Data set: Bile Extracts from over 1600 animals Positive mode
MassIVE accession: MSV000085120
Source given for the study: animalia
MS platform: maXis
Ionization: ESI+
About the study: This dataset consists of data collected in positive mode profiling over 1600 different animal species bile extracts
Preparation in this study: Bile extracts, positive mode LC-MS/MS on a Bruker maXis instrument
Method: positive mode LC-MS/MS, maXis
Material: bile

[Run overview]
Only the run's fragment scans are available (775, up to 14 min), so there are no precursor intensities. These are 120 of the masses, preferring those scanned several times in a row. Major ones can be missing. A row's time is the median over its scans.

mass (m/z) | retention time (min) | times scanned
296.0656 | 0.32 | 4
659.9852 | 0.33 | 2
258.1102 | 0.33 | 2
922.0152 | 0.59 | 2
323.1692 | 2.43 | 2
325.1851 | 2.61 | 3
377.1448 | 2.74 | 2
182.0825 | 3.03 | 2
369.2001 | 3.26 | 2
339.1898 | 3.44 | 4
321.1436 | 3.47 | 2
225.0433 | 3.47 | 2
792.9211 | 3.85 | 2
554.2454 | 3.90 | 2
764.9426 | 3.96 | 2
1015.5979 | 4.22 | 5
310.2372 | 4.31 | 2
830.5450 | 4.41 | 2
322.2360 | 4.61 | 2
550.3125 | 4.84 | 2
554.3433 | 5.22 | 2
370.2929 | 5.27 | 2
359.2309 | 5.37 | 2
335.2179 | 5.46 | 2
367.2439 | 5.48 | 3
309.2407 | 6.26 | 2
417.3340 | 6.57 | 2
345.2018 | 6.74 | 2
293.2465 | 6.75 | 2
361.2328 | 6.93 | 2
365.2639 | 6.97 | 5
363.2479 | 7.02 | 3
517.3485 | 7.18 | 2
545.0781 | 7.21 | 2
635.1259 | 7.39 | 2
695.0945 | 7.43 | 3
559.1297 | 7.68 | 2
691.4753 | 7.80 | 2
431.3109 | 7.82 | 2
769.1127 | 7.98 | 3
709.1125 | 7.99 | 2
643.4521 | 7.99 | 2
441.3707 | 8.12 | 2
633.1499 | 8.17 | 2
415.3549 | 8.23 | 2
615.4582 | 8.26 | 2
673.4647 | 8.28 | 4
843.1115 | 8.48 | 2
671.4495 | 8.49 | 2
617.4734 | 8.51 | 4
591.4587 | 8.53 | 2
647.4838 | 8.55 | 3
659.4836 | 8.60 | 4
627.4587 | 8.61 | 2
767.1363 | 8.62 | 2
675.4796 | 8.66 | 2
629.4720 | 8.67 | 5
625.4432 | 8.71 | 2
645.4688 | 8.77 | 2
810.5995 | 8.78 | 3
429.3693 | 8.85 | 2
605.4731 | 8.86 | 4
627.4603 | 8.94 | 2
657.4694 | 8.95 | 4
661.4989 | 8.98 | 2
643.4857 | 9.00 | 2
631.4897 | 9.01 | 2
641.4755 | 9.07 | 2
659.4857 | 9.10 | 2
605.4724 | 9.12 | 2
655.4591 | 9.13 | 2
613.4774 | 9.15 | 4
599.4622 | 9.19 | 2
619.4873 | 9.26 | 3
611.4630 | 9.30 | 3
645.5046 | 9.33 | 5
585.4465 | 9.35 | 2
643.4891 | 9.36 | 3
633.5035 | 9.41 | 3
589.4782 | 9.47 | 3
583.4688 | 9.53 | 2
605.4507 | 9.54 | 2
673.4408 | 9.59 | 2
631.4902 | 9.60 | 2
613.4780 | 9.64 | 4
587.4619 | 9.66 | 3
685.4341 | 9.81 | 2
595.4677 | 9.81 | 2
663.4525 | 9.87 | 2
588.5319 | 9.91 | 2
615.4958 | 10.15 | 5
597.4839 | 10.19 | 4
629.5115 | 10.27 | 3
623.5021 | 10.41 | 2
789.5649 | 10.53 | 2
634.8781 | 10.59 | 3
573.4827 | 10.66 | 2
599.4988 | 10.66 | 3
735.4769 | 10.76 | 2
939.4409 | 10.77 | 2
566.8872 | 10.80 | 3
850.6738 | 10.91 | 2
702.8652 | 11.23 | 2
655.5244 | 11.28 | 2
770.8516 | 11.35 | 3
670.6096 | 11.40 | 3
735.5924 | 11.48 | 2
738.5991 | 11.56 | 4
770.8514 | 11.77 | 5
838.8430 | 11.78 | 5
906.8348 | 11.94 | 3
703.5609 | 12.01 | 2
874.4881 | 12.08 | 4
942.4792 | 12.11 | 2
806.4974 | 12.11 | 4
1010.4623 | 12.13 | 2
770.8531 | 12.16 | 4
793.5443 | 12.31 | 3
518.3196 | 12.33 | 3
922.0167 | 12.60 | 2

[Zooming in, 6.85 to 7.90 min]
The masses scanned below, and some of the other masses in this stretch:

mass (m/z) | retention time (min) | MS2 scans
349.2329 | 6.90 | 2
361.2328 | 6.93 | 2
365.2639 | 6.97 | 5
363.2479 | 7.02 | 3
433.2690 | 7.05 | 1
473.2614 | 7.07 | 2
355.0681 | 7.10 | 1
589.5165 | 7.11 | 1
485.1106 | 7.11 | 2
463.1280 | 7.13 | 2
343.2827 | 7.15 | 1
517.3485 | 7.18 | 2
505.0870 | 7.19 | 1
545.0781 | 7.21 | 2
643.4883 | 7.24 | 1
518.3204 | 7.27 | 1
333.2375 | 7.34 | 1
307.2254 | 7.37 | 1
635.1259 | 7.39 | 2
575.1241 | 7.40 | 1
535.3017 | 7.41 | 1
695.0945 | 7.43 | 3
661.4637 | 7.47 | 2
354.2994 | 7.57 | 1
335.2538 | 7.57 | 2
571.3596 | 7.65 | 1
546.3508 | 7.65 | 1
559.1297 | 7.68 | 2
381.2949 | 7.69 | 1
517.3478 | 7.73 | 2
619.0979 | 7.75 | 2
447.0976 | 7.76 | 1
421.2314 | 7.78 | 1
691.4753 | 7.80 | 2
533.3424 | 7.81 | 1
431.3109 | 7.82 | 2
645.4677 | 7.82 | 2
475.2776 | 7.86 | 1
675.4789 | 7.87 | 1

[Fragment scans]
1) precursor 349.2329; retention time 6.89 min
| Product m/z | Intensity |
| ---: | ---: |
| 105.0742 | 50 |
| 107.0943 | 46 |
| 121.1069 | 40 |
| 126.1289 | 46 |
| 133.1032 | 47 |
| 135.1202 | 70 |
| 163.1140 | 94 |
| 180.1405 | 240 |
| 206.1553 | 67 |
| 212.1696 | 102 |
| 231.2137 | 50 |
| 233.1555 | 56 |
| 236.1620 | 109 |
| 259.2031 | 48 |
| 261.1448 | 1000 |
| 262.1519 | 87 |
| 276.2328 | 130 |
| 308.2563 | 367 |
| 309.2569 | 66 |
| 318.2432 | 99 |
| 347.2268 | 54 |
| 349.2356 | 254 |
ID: C19H34NaO4+; most likely C19H34O4 as [M+Na]+. No structure assigned. Estimated probability 0.77.
Peak assignments:
261.1448: C14H22NaO3+
349.2356: precursor

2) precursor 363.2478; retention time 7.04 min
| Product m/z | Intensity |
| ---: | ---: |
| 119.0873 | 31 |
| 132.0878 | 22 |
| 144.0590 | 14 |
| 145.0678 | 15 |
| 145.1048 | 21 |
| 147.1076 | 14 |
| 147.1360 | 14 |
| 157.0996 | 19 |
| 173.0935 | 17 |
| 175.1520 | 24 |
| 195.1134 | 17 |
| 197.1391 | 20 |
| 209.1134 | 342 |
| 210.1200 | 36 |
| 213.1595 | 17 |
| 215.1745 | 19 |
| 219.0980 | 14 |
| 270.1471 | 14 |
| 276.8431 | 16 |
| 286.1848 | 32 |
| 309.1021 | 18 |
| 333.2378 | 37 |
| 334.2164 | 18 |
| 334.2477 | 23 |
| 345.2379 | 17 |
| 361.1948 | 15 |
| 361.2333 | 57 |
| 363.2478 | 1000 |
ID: Tentative composition C20H36NaO4+. This scan alone may not settle the call. Estimated probability 0.82.
Peak assignments:
147.1360: C8H19O2+
173.0935: C10H14NaO+
209.1134: C10H18NaO3+
219.0980: C11H16NaO3+
333.2378: C19H34NaO3+
345.2379: C20H34NaO3+
363.2478: precursor

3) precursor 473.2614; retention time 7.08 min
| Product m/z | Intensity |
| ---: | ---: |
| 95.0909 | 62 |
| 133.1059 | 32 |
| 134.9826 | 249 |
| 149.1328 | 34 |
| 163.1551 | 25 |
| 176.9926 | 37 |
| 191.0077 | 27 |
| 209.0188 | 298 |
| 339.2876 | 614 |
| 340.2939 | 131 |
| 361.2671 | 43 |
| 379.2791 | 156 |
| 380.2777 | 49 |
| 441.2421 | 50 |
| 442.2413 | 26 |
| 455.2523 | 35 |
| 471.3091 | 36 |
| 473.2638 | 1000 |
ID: Ion formula C22H43NaO7P+; adduct and structure open. Estimated probability 0.98. Likely class: Glycerophospholipids.
Peak assignments:
149.1328: C11H17+
191.0077: C4H9NaO5P+
361.2671: C21H38NaO3+
379.2791: C21H40NaO4+
455.2523: C22H41NaO6P+
473.2638: precursor

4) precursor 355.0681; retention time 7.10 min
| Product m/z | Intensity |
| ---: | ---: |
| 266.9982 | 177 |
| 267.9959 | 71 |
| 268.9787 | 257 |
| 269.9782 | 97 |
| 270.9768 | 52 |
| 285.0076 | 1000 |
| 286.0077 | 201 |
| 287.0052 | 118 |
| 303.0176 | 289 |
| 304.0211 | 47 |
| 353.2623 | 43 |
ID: Reads as siloxane background ion. Estimated probability 0.95.

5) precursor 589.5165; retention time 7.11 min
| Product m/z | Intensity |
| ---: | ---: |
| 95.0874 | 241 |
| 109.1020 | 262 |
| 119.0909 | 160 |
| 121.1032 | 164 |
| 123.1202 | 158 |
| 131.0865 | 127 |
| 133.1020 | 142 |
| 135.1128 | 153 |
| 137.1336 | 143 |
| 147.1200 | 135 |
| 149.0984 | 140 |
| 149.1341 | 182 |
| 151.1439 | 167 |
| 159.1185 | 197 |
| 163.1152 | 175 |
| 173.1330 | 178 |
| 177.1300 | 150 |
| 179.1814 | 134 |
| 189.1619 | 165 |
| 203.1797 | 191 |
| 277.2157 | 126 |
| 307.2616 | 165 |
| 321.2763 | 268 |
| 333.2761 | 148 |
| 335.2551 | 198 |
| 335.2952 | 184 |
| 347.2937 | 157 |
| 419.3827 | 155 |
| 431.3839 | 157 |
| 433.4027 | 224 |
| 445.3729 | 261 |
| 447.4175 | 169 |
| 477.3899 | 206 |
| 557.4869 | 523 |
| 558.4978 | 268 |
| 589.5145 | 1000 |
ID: Tentative composition C38H69O4+. Estimated probability 0.55.
Peak assignments:
109.1020: C8H13+
131.0865: C10H11+
133.1020: C10H13+
137.1336: C10H17+
173.1330: C13H17+
189.1619: C14H21+
203.1797: C15H23+
277.2157: C18H29O2+
307.2616: C20H35O2+
321.2763: C21H37O2+
333.2761: C22H37O2+
335.2551: C21H35O3+
335.2952: C22H39O2+
347.2937: C23H39O2+
431.3839: C29H51O2+
433.4027: C29H53O2+
447.4175: C30H55O2+
477.3899: C30H53O4+
557.4869: C37H65O3+
589.5145: precursor

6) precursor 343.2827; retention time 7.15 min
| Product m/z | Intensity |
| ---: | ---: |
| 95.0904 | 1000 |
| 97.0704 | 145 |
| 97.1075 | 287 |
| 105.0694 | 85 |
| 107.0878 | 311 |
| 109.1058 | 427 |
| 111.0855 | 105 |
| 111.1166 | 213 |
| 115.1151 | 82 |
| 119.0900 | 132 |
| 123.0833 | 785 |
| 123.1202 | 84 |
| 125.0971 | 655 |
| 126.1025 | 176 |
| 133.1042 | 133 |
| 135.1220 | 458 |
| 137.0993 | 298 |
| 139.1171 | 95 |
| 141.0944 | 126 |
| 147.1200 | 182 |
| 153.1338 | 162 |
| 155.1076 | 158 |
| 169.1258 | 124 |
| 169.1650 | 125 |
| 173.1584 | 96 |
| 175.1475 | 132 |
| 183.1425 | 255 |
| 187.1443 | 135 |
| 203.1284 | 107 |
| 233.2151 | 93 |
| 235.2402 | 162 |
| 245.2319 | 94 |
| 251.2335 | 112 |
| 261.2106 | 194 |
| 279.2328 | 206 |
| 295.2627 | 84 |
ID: Ion formula C20H39O4+; adduct and structure open. This scan alone may not settle the call. Much of the strong signal is not assigned to this ion.

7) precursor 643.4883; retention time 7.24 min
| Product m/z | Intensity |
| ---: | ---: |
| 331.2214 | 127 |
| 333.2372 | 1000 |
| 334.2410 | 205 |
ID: A weak lead: FA 18:2;O methyl ester, C19H34O3, [2M+Na]+. Another ion of the same compound would help confirm this. Estimated probability 0.58.
Peak assignments:
331.2214: C19H32NaO3+
333.2372: C19H34NaO3+

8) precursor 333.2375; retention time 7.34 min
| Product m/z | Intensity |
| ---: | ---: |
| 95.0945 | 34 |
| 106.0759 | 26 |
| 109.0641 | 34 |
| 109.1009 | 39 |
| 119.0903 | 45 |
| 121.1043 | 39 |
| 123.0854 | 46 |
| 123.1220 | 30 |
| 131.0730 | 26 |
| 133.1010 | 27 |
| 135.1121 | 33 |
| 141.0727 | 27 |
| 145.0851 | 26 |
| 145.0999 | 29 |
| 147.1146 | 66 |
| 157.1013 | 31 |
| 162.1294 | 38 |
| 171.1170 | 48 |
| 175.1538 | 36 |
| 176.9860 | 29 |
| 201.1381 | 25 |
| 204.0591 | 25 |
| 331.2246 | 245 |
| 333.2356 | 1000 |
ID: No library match. No formula scored well. Small ions: 171.1170 C13H15+, 157.1013 C12H13+.

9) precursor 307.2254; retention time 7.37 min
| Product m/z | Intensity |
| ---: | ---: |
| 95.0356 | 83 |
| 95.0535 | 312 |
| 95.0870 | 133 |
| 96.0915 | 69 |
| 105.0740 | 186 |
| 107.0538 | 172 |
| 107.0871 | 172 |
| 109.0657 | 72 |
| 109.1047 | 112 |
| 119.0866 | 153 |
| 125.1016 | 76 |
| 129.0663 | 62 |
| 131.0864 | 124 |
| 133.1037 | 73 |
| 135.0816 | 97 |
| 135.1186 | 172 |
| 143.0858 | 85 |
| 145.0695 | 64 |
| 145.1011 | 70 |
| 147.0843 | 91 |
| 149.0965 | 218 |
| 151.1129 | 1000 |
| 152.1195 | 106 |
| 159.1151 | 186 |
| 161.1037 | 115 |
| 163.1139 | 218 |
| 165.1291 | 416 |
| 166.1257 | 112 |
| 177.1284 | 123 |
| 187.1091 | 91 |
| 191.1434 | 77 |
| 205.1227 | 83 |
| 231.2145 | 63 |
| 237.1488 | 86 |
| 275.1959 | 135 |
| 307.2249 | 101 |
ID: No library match. No formula scored well. Small ions: 151.1129 C10H15O+, 95.0870 C7H11+.

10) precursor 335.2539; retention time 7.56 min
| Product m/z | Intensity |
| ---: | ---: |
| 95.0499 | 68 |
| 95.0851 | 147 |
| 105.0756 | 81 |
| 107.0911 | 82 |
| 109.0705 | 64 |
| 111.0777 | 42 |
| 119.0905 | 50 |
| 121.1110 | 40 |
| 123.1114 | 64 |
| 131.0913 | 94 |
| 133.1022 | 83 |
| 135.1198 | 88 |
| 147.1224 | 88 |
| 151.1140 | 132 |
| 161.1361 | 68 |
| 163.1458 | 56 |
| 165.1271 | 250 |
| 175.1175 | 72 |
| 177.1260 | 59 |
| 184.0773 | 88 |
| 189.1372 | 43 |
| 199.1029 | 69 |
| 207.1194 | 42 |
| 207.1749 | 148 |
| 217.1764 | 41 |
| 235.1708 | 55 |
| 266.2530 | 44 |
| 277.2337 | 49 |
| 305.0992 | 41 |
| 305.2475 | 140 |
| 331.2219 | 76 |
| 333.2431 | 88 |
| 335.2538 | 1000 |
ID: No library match. Formula candidates: C21H35O3+ 0.16.

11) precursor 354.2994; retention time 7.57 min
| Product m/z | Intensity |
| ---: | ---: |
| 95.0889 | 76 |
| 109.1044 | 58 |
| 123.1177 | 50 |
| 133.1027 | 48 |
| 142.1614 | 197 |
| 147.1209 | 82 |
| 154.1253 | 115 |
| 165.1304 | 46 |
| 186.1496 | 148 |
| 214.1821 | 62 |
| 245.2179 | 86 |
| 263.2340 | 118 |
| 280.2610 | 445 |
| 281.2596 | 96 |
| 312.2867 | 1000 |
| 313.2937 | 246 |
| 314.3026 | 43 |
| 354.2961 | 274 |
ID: C21H40NO3+; most likely C21H39NO3 as [M+H]+. No structure assigned. Estimated probability 0.77.
Peak assignments:
123.1177: C9H15+
186.1496: C10H20NO2+
214.1821: C12H24NO2+
263.2340: C18H31O+
280.2610: C18H34NO+
312.2867: C19H38NO2+
354.2961: precursor

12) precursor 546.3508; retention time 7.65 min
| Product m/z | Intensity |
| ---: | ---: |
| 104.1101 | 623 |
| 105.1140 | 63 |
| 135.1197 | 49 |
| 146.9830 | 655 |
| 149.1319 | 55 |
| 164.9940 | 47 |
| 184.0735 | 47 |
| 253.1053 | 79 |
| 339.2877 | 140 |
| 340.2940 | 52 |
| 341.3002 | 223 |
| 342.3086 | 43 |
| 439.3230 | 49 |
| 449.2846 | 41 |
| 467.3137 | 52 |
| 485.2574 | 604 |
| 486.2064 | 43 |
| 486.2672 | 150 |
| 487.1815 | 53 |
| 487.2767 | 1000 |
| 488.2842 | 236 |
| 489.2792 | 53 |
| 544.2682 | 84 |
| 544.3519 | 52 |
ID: A weak lead: LPC 18:0, C26H54NO7P, [M+Na]+. Estimated probability 0.50.
Peak assignments:
149.1319: C11H17+
467.3137: C23H48O7P+
487.2767: C23H45NaO7P+

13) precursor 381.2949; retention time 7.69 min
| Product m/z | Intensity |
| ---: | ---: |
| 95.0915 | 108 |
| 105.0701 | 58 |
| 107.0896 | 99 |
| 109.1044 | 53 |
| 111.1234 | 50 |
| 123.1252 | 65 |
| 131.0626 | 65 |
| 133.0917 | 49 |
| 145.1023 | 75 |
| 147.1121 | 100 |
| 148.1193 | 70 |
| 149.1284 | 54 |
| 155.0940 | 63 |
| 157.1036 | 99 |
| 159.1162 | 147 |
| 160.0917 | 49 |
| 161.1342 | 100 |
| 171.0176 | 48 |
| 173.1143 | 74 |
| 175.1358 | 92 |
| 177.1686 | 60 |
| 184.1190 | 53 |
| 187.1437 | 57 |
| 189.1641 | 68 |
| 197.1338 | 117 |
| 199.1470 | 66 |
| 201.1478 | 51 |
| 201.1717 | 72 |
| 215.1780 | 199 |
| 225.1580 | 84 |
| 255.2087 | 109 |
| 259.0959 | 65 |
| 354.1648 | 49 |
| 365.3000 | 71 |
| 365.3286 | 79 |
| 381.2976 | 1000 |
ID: Ion formula C21H42NaO4+; adduct and structure open. Another ion of the same compound would help confirm this.

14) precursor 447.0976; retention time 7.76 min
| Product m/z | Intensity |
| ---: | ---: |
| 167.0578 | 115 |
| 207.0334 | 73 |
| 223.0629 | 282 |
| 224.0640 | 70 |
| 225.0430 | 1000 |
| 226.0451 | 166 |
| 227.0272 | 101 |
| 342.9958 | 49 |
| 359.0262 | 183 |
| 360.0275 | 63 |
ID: Reads as siloxane background ion. Estimated probability 0.95.

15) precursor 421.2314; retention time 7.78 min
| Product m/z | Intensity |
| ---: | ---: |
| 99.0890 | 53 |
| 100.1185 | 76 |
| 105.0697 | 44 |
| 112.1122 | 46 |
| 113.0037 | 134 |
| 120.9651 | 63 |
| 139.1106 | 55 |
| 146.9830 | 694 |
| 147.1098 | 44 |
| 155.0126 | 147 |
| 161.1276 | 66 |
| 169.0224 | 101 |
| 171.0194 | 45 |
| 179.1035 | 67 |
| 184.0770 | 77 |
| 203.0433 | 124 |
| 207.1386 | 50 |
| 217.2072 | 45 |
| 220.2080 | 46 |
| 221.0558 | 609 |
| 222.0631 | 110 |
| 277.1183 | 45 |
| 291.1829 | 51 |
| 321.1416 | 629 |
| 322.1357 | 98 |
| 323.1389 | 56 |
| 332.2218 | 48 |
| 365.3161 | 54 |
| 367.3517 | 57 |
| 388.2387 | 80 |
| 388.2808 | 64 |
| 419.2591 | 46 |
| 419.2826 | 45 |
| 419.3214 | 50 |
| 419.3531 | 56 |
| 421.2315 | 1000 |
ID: [M+Na]+ of C18H39O7P; best candidate, uncertain: Tri(butoxyethyl)phosphate, CCCCOCCOP(=O)(OCCOCCCC)OCCOCCCC. Estimated probability 0.56. Likely class: Organic phosphoric acids and derivatives.
Peak assignments:
105.0697: C8H9+
203.0433: C6H13NaO4P+
207.1386: C13H19O2+
277.1183: C10H23NaO5P+
321.1416: C12H27NaO6P+
421.2315: precursor
Structure candidates for C18H39O7P [M+Na]+, most likely first:
Tri(butoxyethyl)phosphate, CCCCOCCOP(=O)(OCCOCCCC)OCCOCCCC (0.59)
not listed (0.41)

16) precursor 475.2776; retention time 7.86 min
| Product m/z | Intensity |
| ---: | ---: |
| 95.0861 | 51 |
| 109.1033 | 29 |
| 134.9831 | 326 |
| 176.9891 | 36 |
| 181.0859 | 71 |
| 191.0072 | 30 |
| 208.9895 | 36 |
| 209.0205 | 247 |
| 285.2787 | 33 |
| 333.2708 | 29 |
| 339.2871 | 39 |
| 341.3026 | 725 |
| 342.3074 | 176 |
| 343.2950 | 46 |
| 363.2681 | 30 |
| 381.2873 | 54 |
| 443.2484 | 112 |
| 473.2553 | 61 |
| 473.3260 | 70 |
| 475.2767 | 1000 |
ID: [M+Na]+ of C22H45O7P; a weak lead is CCCCCCCCCCCCCCCCCC(=O)OCC(O)COP(=O)(O)OC or something close to it. Estimated probability 0.67. Likely class: Glycerophospholipids.
Peak assignments:
95.0861: C7H11+
181.0859: C10H13O3+
191.0072: C4H9NaO5P+
285.2787: C18H37O2+
341.3026: C21H41O3+
363.2681: C19H40O4P+
443.2484: C21H41NaO6P+
475.2767: precursor

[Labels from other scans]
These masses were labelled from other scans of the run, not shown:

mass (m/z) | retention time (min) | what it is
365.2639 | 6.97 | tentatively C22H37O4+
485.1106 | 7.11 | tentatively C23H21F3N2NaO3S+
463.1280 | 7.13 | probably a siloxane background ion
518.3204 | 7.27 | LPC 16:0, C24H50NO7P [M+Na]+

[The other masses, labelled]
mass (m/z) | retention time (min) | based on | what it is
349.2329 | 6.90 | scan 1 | probably C19H34O4 [M+Na]+
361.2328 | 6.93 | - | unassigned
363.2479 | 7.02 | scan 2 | tentatively C20H36NaO4+
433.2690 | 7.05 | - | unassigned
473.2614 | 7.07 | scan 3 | C22H43NaO7P+
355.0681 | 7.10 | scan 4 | probably a siloxane background ion
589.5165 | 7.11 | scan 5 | tentatively C38H69O4+
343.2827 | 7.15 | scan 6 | probably C20H39O4+ (the spectrum may be mixed)
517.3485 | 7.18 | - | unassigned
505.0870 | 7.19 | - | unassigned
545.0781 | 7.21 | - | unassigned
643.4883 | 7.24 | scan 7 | tentatively FA 18:2;O methyl ester, C19H34O3 [2M+Na]+
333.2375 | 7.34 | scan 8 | unassigned
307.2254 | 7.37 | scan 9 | unassigned
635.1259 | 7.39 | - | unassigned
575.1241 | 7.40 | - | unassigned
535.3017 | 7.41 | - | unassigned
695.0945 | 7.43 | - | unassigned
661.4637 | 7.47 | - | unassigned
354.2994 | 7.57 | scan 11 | probably C21H39NO3 [M+H]+
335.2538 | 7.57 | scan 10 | unassigned
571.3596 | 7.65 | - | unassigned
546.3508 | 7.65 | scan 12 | tentatively LPC 18:0, C26H54NO7P [M+Na]+
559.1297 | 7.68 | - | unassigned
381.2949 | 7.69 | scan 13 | probably C21H42NaO4+
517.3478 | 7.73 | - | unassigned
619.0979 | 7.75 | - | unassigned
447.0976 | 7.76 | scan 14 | probably a siloxane background ion
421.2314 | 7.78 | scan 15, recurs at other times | tentatively Tri(butoxyethyl)phosphate, C18H39O7P [M+Na]+, usually a lab contaminant (perhaps background, or a peak's tail)
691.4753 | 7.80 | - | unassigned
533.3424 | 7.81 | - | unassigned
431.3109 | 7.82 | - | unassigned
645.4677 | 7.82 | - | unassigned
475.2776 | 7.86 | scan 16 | tentatively CCCCCCCCCCCCCCCCCC(=O)OCC(O)COP(=O)(O)OC or an isomer, C22H45O7P [M+Na]+
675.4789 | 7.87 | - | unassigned